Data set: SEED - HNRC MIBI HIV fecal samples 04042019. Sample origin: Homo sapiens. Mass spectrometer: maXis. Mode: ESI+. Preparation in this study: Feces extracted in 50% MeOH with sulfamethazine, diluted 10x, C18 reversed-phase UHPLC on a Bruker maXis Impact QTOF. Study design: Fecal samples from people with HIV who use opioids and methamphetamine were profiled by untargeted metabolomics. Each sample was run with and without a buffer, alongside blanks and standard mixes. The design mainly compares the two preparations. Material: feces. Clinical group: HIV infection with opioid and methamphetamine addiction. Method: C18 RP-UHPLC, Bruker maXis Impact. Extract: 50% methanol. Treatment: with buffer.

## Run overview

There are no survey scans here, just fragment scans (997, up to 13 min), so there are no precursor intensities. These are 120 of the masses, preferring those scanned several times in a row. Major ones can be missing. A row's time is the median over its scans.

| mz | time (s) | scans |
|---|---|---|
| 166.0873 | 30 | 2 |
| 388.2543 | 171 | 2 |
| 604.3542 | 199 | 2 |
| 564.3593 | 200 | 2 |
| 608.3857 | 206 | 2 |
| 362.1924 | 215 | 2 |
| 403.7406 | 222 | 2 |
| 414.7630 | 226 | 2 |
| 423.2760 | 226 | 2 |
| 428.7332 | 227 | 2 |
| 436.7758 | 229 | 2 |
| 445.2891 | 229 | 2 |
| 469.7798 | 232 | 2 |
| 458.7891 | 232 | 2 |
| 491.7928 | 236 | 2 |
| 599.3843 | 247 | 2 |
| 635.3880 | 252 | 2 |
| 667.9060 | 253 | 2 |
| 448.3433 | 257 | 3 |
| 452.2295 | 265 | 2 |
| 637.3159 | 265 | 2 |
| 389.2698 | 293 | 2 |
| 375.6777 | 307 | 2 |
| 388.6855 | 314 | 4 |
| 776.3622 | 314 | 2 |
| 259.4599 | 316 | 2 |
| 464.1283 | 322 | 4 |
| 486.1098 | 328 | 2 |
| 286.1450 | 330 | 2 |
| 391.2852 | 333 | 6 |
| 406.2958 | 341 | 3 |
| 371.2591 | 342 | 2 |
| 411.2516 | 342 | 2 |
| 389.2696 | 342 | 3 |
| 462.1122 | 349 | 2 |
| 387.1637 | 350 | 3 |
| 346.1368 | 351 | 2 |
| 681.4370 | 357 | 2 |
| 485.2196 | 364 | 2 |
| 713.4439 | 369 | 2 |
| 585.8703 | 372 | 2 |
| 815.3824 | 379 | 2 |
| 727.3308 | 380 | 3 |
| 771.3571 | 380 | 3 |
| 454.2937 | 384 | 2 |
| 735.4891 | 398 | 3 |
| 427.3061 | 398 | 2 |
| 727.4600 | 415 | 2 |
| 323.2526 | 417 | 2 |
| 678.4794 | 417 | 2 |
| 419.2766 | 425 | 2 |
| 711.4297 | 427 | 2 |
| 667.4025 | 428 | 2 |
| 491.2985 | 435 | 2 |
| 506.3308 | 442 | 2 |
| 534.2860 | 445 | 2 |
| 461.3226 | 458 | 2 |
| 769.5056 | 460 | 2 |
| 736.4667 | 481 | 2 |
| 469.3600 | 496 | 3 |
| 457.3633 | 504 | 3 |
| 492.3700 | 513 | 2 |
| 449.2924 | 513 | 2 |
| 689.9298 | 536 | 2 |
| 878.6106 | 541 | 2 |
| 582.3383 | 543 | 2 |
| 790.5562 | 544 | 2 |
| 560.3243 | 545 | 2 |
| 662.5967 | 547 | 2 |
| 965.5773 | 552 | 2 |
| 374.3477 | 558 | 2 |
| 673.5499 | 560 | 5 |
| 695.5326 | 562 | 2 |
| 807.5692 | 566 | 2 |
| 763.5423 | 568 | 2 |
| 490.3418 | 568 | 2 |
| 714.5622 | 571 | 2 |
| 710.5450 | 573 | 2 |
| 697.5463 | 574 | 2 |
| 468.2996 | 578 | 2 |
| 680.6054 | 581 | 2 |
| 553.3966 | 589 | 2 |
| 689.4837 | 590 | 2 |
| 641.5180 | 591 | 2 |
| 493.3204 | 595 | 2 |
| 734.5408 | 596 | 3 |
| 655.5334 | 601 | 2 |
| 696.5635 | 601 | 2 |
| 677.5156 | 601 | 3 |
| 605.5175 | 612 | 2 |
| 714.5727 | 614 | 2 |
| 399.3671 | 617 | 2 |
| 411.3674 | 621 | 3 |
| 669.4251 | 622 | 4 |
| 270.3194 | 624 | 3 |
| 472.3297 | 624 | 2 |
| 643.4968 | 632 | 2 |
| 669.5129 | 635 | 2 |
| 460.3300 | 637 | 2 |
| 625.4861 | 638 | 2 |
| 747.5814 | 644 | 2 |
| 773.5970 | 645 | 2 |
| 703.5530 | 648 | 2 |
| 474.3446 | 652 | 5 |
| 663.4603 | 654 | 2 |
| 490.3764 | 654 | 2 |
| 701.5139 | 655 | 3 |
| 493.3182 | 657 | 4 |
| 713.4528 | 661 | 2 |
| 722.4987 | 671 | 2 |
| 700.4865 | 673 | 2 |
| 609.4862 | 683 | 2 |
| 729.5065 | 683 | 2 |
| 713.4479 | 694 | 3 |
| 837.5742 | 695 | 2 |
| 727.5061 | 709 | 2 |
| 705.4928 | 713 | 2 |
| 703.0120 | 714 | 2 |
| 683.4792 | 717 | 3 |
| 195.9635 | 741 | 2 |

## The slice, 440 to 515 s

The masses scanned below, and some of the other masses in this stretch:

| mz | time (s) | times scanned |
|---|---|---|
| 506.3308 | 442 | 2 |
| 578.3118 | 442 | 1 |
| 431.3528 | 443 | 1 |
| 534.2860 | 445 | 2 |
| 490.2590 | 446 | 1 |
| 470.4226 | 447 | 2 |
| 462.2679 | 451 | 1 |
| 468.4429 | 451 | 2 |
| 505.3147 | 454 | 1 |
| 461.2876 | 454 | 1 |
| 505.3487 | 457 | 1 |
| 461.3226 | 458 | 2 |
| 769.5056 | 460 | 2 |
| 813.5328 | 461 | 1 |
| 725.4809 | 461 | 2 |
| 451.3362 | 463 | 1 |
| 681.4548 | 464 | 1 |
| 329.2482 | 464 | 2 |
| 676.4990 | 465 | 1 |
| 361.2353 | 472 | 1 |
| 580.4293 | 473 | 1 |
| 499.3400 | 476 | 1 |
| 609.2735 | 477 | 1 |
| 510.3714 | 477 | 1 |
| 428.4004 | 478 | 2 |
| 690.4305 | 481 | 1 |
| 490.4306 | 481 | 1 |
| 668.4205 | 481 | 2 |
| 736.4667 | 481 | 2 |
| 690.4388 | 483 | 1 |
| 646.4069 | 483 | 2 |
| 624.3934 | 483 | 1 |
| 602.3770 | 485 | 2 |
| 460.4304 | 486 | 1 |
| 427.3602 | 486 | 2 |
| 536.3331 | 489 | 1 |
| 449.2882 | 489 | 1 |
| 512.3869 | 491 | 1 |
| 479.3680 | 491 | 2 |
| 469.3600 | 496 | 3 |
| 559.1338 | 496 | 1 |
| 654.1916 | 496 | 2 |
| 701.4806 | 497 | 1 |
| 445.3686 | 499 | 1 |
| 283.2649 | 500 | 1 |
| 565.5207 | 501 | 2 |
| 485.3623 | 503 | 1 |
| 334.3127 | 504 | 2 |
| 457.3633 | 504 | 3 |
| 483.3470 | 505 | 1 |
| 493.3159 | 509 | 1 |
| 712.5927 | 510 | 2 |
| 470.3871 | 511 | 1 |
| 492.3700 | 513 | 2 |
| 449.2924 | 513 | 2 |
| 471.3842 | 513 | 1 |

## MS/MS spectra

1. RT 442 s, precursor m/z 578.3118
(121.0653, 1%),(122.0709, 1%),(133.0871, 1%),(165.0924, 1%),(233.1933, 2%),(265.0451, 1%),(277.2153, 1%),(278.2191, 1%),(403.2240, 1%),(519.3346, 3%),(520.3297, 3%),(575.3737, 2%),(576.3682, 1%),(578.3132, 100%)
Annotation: Tentative composition C29H49NNaO7S+. Another ion of the same compound would help confirm this. (p = 0.62).
Annotated peaks:
- 121.0653 C8H9O+
- 165.0924 C10H13O2+
- 277.2153 C16H30NaO2+
- 519.3346 C28H48NaO7+
- 578.3132 precursor

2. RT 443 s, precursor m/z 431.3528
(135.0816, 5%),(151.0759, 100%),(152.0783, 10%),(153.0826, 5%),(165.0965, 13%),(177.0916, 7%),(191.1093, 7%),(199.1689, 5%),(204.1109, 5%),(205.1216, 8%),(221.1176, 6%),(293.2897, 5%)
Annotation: C28H47O3+; most likely C28H46O3 as [M+H]+. No structure assigned. (p = 0.81). Likely class: Prenol lipids.
Annotated peaks:
- 135.0816 C9H11O+
- 151.0759 C9H11O2+
- 177.0916 C11H13O2+
- 191.1093 C12H15O2+
- 221.1176 C13H17O3+
Possible structures for C28H46O3 [M+H]+ (probability):
- Cc1c(O)cc2c(c1C)OC(C)(CCCC(C)CCCC(C)CCCC(C)C=O)CC2 (in silico), p=0.08
- Cc1c(O)cc2c(c1C)OC(C)(CCCC(C)CCCC(C)CCCC(C)C)CC2=O, p=0.04
- Cc1c(O)cc2c(c1C)OC(C)(CCCC(C)CCCC(C)CCC1OC1(C)C)CC2 (in silico), p=0.03
- none of these, p=0.85

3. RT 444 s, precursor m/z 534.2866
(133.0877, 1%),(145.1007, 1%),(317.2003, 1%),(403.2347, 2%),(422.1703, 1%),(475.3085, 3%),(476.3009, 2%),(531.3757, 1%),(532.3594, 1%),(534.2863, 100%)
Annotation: Tentative composition C27H45NNaO6S+. This scan alone may not settle the call. (p = 0.75).
Annotated peaks:
- 403.2347 C24H35O3S+
- 475.3085 C26H44NaO6+
- 476.3009 C25H43NNaO6+
- 534.2863 precursor

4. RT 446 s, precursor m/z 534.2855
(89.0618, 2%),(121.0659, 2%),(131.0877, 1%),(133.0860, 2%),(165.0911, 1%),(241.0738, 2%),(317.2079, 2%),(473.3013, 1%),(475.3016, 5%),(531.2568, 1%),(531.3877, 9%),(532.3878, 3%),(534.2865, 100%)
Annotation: Tentative composition C27H45NNaO6S+. This scan alone may not settle the call.

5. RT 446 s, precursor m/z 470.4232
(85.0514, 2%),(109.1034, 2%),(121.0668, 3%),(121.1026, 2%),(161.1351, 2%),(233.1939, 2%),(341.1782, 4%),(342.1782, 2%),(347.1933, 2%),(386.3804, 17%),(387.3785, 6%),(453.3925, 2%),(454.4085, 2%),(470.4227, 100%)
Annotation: Tentative composition C28H56NO4+. This scan alone may not settle the call.

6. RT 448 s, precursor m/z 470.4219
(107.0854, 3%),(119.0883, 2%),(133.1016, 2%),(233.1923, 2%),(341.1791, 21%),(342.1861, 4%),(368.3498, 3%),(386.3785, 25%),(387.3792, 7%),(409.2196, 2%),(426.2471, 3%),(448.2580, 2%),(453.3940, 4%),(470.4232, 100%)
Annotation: Tentative composition C28H56NO4+.

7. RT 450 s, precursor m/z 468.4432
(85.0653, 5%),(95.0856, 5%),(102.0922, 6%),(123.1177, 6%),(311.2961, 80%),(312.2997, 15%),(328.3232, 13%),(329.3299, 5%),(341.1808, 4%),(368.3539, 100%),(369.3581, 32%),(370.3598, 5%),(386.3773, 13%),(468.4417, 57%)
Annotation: Tentatively CCCCCCCCCCCCCCCCCC(=O)OCCN1C(C)(C)CC(O)CC1(C)C or a related isomer (C29H57NO3, [M+H]+). (p = 0.61). Likely class: Fatty Acyls.
Annotated peaks:
- 85.0653 C5H9O+
- 95.0856 C7H11+
- 102.0922 C5H12NO+
- 123.1177 C9H15+
- 311.2961 C20H39O2+
- 328.3232 C20H42NO2+
- 368.3539 C23H46NO2+
- 468.4417 precursor

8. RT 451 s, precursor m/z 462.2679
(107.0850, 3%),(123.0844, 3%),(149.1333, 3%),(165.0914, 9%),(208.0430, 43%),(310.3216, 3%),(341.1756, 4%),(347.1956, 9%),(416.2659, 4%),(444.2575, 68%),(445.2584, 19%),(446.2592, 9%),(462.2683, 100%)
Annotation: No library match. Tentative formulas, best first: C26H40NO4S+, score 0.77. If right, neutral C26H39NO4S, [M+H]+. Assuming C26H40NO4S+: fragment formulas: 444.2575 C26H38NO3S+, 416.2659 C25H38NO2S+, 341.1756 C21H25O4+, 208.0430 C10H10NO2S+, 165.0914 C10H13O2+, 149.1333 C11H17+.

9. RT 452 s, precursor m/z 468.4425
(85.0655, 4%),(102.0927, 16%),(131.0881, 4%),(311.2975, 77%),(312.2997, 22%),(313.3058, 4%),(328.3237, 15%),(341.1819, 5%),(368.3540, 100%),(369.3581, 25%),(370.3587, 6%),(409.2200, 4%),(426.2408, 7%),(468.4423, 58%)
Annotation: Tentatively CCCCCCCCCCCCCCCCCC(=O)OCCN1C(C)(C)CC(O)CC1(C)C or a related isomer (C29H57NO3, [M+H]+). (p = 0.62). Likely class: Fatty Acyls.
Annotated peaks:
- 85.0655 C5H9O+
- 102.0927 C5H12NO+
- 311.2975 C20H39O2+
- 328.3237 C20H42NO2+
- 368.3540 C23H46NO2+
- 468.4423 precursor

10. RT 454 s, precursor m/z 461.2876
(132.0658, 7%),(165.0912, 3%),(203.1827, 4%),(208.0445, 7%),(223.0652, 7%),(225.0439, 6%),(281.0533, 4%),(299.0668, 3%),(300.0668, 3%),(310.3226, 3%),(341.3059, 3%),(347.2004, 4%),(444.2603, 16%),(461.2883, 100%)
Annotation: Reads as siloxane background ion. This scan alone may not settle the call. (p = 0.93)

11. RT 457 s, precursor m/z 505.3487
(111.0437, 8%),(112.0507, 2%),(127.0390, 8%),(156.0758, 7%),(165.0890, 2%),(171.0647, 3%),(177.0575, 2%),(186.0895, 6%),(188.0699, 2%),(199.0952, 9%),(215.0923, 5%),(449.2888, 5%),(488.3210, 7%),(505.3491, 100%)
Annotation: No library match. Formula: undetermined. Losses from the precursor: C4H8 to 449.2888. Low-mass fragments fit 112.0507 C4H6N3O+.

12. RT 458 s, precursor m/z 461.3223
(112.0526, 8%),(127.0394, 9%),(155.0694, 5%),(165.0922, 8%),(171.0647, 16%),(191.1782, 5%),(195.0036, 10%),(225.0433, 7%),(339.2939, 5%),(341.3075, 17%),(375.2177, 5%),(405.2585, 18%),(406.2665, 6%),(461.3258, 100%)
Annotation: C26H46NaO5+; most likely C26H46O5 as [M+Na]+. No structure assigned. This scan alone may not settle the call. (p = 0.79).
Annotated peaks:
- 127.0394 C6H7O3+
- 155.0694 C6H12NaO3+
- 165.0922 C10H13O2+
- 171.0647 C6H12NaO4+
- 339.2939 C21H39O3+
- 341.3075 C21H41O3+
- 375.2177 C20H32NaO5+
- 461.3258 precursor

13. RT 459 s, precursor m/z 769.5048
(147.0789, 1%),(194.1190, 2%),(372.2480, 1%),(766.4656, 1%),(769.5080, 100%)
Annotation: Tentative composition C40H74NaO12+. Another ion of the same compound would help confirm this.

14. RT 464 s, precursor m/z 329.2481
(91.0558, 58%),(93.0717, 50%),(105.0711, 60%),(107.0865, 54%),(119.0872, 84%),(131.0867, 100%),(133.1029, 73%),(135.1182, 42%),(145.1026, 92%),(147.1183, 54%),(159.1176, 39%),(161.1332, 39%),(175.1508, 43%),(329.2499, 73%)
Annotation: The ion is C22H33O2+. (p = 1.00). Likely class: Fatty Acyls.
Annotated peaks:
- 91.0558 C7H7+
- 105.0711 C8H9+
- 107.0865 C8H11+
- 119.0872 C9H11+
- 131.0867 C10H11+
- 133.1029 C10H13+
- 135.1182 C10H15+
- 145.1026 C11H13+
- 147.1183 C11H15+
- 159.1176 C12H15+
- 161.1332 C12H17+
- 329.2499 precursor

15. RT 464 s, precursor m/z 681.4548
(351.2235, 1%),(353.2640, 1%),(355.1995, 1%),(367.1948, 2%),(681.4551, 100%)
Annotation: Tentative composition C36H66NaO10+. Another ion of the same compound would help confirm this. (p = 0.71).
Annotated peaks:
- 355.1995 C15H31O9+
- 367.1948 C23H27O4+
- 681.4551 precursor

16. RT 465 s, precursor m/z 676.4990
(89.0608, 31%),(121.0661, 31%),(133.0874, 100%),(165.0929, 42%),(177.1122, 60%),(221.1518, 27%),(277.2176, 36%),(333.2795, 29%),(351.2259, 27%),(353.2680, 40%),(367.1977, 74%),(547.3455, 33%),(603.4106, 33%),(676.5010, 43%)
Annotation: Tentative composition C36H70NO10+. (p = 0.72). Likely class: Phenol ethers.
Annotated peaks:
- 121.0661 C8H9O+
- 165.0929 C10H13O2+
- 277.2176 C18H29O2+
- 333.2795 C22H37O2+
- 367.1977 C16H31O9+
- 676.5010 precursor

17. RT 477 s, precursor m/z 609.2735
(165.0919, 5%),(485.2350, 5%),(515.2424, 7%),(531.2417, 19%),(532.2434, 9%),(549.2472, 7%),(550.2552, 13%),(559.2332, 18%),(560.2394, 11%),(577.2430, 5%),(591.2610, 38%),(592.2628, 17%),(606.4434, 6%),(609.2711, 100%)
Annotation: Tentative composition C35H37N4O6+.

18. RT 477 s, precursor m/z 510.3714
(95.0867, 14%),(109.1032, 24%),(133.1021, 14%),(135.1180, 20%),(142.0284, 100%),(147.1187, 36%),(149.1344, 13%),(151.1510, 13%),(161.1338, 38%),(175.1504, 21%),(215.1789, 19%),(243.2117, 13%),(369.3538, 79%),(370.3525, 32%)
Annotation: [M+H]+ of C29H52NO4P; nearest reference CC(C)CCCC(C)C1CCC2C3CC=C4CC(OP(=O)(O)OCCN)CCC4(C)C3CCC12C, or a close isomer.
Annotated peaks:
- 95.0867 C7H11+
- 133.1021 C10H13+
- 135.1180 C10H15+
- 142.0284 C2H9NO4P+
- 147.1187 C11H15+
- 149.1344 C11H17+
- 161.1338 C12H17+
- 175.1504 C13H19+
- 243.2117 C18H27+
- 369.3538 C27H45+

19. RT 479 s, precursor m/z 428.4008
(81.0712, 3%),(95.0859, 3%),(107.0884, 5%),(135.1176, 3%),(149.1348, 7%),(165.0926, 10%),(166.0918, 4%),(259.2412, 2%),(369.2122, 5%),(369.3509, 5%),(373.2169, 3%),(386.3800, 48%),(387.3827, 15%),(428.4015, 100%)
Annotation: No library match. Formula: undetermined. Low-mass fragments fit 135.1176 C10H15+, 95.0859 C7H11+, 81.0712 C6H9+.

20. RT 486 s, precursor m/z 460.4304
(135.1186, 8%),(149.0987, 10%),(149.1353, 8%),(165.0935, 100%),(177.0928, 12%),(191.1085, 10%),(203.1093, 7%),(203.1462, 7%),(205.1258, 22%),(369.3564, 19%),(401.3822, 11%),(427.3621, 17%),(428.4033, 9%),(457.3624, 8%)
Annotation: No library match. Formula: undetermined. Low-mass fragments fit 135.1186 C10H15+.

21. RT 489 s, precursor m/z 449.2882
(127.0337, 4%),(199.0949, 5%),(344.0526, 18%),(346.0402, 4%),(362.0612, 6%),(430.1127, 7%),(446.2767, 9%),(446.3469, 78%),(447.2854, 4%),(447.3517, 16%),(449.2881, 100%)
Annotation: Tentative composition C24H42NaO6+. Another ion of the same compound would help confirm this.

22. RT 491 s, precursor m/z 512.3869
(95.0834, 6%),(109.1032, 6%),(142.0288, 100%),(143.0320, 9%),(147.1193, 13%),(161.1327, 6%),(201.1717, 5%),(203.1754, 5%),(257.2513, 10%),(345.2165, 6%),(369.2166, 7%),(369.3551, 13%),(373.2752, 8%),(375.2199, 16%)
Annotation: Tentative composition C29H55NO4P+. (p = 0.65).
Annotated peaks:
- 161.1327 C12H17+
- 369.3551 C27H45+
Possible structures for C29H54NO4P [M+H]+ (probability):
- CC(C)CCCC(C)C1CCC2C3CCC4CC(NCCOP(=O)(O)O)CCC4(C)C3CCC12C (in silico), p=0.12
- CC(C)CCCC(C)C1CCC2C3CCC4CC(OP(=O)(O)OCCN)CCC4(C)C3CCC12C (in silico), p=0.04
- none of these, p=0.84

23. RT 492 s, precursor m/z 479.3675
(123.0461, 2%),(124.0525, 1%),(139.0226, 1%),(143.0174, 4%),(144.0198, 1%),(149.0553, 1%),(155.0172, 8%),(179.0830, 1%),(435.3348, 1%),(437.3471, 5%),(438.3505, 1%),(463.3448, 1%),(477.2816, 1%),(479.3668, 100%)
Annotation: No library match. Tentative formulas, best first: C28H51N2O2S+, score 0.47.

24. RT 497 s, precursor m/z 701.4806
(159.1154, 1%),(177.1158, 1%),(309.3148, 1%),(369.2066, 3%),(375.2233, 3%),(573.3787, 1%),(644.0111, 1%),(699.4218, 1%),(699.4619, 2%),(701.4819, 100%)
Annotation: Tentative composition C36H70NaO11+. Another ion of the same compound would help confirm this.

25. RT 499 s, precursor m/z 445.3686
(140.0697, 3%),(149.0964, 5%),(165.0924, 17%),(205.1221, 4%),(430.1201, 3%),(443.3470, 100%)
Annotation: The ion is C29H49O3+. This scan alone may not settle the call. Some main peaks are unassigned, so the spectrum may be mixed.

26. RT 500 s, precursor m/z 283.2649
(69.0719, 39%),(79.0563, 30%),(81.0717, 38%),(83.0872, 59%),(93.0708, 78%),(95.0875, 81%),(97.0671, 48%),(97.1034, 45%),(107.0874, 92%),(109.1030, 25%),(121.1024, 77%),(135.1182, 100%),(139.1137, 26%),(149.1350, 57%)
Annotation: Tentative composition C18H35O2+. May be an in-source fragment. Some main peaks are unassigned, so the spectrum may be mixed.

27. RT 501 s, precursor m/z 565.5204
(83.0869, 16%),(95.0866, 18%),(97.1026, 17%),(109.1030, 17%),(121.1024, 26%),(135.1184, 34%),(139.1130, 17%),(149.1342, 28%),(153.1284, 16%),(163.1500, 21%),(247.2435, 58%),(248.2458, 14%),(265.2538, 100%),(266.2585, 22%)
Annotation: The ion is C36H69O4+. (p = 1.00). Likely class: Fatty Acyls.
Annotated peaks:
- 83.0869 C6H11+
- 95.0866 C7H11+
- 97.1026 C7H13+
- 109.1030 C8H13+
- 121.1024 C9H13+
- 135.1184 C10H15+
- 139.1130 C9H15O+
- 149.1342 C11H17+
- 153.1284 C10H17O+
- 163.1500 C12H19+
- 247.2435 C18H31+
- 265.2538 C18H33O+

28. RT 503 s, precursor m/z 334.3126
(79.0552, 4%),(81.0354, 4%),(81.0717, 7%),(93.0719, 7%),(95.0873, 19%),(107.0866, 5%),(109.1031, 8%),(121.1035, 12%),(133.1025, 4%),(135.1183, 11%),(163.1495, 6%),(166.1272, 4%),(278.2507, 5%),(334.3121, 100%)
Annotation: Tentative composition C22H40NO+.

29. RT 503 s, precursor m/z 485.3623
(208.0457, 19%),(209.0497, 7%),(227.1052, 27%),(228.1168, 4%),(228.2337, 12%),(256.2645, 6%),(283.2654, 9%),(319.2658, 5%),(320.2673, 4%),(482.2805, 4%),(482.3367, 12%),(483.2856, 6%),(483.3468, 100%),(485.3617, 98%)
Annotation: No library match. Tentative formulas, best first: C26H49N2O6+, score 0.09.

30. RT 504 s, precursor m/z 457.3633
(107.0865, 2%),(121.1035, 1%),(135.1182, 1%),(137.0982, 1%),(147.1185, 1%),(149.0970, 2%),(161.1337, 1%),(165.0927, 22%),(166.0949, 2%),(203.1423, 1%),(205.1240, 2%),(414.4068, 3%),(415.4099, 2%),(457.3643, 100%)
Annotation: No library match. Tentative formulas, best first: C25H49N2O5+, score 0.17. Low-mass fragments fit 161.1337 C12H17+, 107.0865 C8H11+.

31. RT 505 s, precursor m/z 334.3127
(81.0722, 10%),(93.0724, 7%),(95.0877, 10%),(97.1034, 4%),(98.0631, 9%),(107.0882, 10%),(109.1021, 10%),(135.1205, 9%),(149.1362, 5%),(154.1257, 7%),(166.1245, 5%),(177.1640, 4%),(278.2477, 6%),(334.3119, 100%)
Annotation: The ion is C22H40NO+. This scan alone may not settle the call.

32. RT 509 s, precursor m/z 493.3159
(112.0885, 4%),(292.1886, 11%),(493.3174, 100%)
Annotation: [M+Na]+ of C26H46O7; best candidate, uncertain: CC(C)(C)CC(C)(C)c1ccc(OCCOCCOCCOCCOCCOCCO)cc1. Another ion of the same compound would help confirm this. (p = 0.51)

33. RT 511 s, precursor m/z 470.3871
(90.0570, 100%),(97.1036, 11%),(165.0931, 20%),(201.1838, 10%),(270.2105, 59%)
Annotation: Tentative composition C27H52NO5+. This scan alone may not settle the call.

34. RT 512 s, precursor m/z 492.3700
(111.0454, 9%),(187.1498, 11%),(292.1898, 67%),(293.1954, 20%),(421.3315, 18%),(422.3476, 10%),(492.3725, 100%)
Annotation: Tentative composition C27H51NNaO5+. This scan alone may not settle the call. (p = 0.70).
Annotated peaks:
- 111.0454 C6H7O2+
- 187.1498 C14H19+
- 292.1898 C15H27NNaO3+
- 421.3315 C24H46NaO4+
- 492.3725 precursor

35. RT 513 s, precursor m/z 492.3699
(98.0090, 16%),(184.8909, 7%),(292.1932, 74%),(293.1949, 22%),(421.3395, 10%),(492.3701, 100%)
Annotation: Tentative composition C27H51NNaO5+. This scan alone may not settle the call.

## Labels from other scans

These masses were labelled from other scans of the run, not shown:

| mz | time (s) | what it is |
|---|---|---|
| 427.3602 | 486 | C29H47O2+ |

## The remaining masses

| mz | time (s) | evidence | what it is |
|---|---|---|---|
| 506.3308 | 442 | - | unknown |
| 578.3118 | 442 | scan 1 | tentatively C29H49NNaO7S+ |
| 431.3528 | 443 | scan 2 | probably C28H46O3 [M+H]+ |
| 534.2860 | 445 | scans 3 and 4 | tentatively C27H45NNaO6S+ |
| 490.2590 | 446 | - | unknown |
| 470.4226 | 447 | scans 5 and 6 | tentatively C28H56NO4+ |
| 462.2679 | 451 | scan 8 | unknown |
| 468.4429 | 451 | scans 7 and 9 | tentatively CCCCCCCCCCCCCCCCCC(=O)OCCN1C(C)(C)CC(O)CC1(C)C or an isomer, C29H57NO3 [M+H]+, usually a lab contaminant |
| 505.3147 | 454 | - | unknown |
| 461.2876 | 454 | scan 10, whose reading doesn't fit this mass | unknown |
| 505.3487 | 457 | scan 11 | unknown |
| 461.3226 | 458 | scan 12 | probably C26H46O5 [M+Na]+ |
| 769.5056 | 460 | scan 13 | tentatively C40H74NaO12+ |
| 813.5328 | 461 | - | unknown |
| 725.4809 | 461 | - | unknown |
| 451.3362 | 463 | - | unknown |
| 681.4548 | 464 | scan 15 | tentatively C36H66NaO10+ |
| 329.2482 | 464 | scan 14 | C22H33O2+ |
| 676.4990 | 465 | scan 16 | tentatively C36H70NO10+ |
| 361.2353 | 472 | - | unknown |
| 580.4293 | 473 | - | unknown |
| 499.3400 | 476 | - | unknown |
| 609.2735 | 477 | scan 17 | tentatively C35H37N4O6+ |
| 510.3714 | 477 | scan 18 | tentatively CC(C)CCCC(C)C1CCC2C3CC=C4CC(OP(=O)(O)OCCN)CCC4(C)C3CCC12C or an isomer, C29H52NO4P [M+H]+ |
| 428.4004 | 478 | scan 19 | unknown |
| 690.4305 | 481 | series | probably an ethoxylated polymer, in a series 44.026 Da apart in neutral mass |
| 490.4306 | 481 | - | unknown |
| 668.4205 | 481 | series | probably an ethoxylated polymer, in a series 44.026 Da apart in neutral mass |
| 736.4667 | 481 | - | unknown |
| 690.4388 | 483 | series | probably an ethoxylated polymer, in a series 44.026 Da apart in neutral mass |
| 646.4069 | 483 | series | probably an ethoxylated polymer, in a series 44.026 Da apart in neutral mass |
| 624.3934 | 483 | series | probably an ethoxylated polymer, in a series 44.026 Da apart in neutral mass |
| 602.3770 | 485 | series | probably an ethoxylated polymer, in a series 44.026 Da apart in neutral mass |
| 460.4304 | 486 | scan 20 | unknown |
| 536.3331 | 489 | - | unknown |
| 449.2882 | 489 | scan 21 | tentatively C24H42NaO6+ |
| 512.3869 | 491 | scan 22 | tentatively C29H55NO4P+ |
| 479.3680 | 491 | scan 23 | unknown |
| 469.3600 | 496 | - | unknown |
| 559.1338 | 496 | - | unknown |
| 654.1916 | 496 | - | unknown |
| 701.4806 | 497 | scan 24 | tentatively C36H70NaO11+ |
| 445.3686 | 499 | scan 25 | probably C29H49O3+ (the spectrum may be mixed) |
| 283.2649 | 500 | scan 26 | tentatively C18H35O2+ (the spectrum may be mixed) |
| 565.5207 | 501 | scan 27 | C36H69O4+ |
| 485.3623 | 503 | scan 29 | unknown |
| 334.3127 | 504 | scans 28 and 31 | tentatively C22H40NO+ |
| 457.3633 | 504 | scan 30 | unknown |
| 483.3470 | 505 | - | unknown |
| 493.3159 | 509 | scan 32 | tentatively CC(C)(C)CC(C)(C)c1ccc(OCCOCCOCCOCCOCCOCCO)cc1, C26H46O7 [M+Na]+, usually a lab contaminant |
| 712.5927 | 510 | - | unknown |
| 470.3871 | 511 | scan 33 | tentatively C27H52NO5+ |
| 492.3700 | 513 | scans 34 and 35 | tentatively C27H51NNaO5+ |
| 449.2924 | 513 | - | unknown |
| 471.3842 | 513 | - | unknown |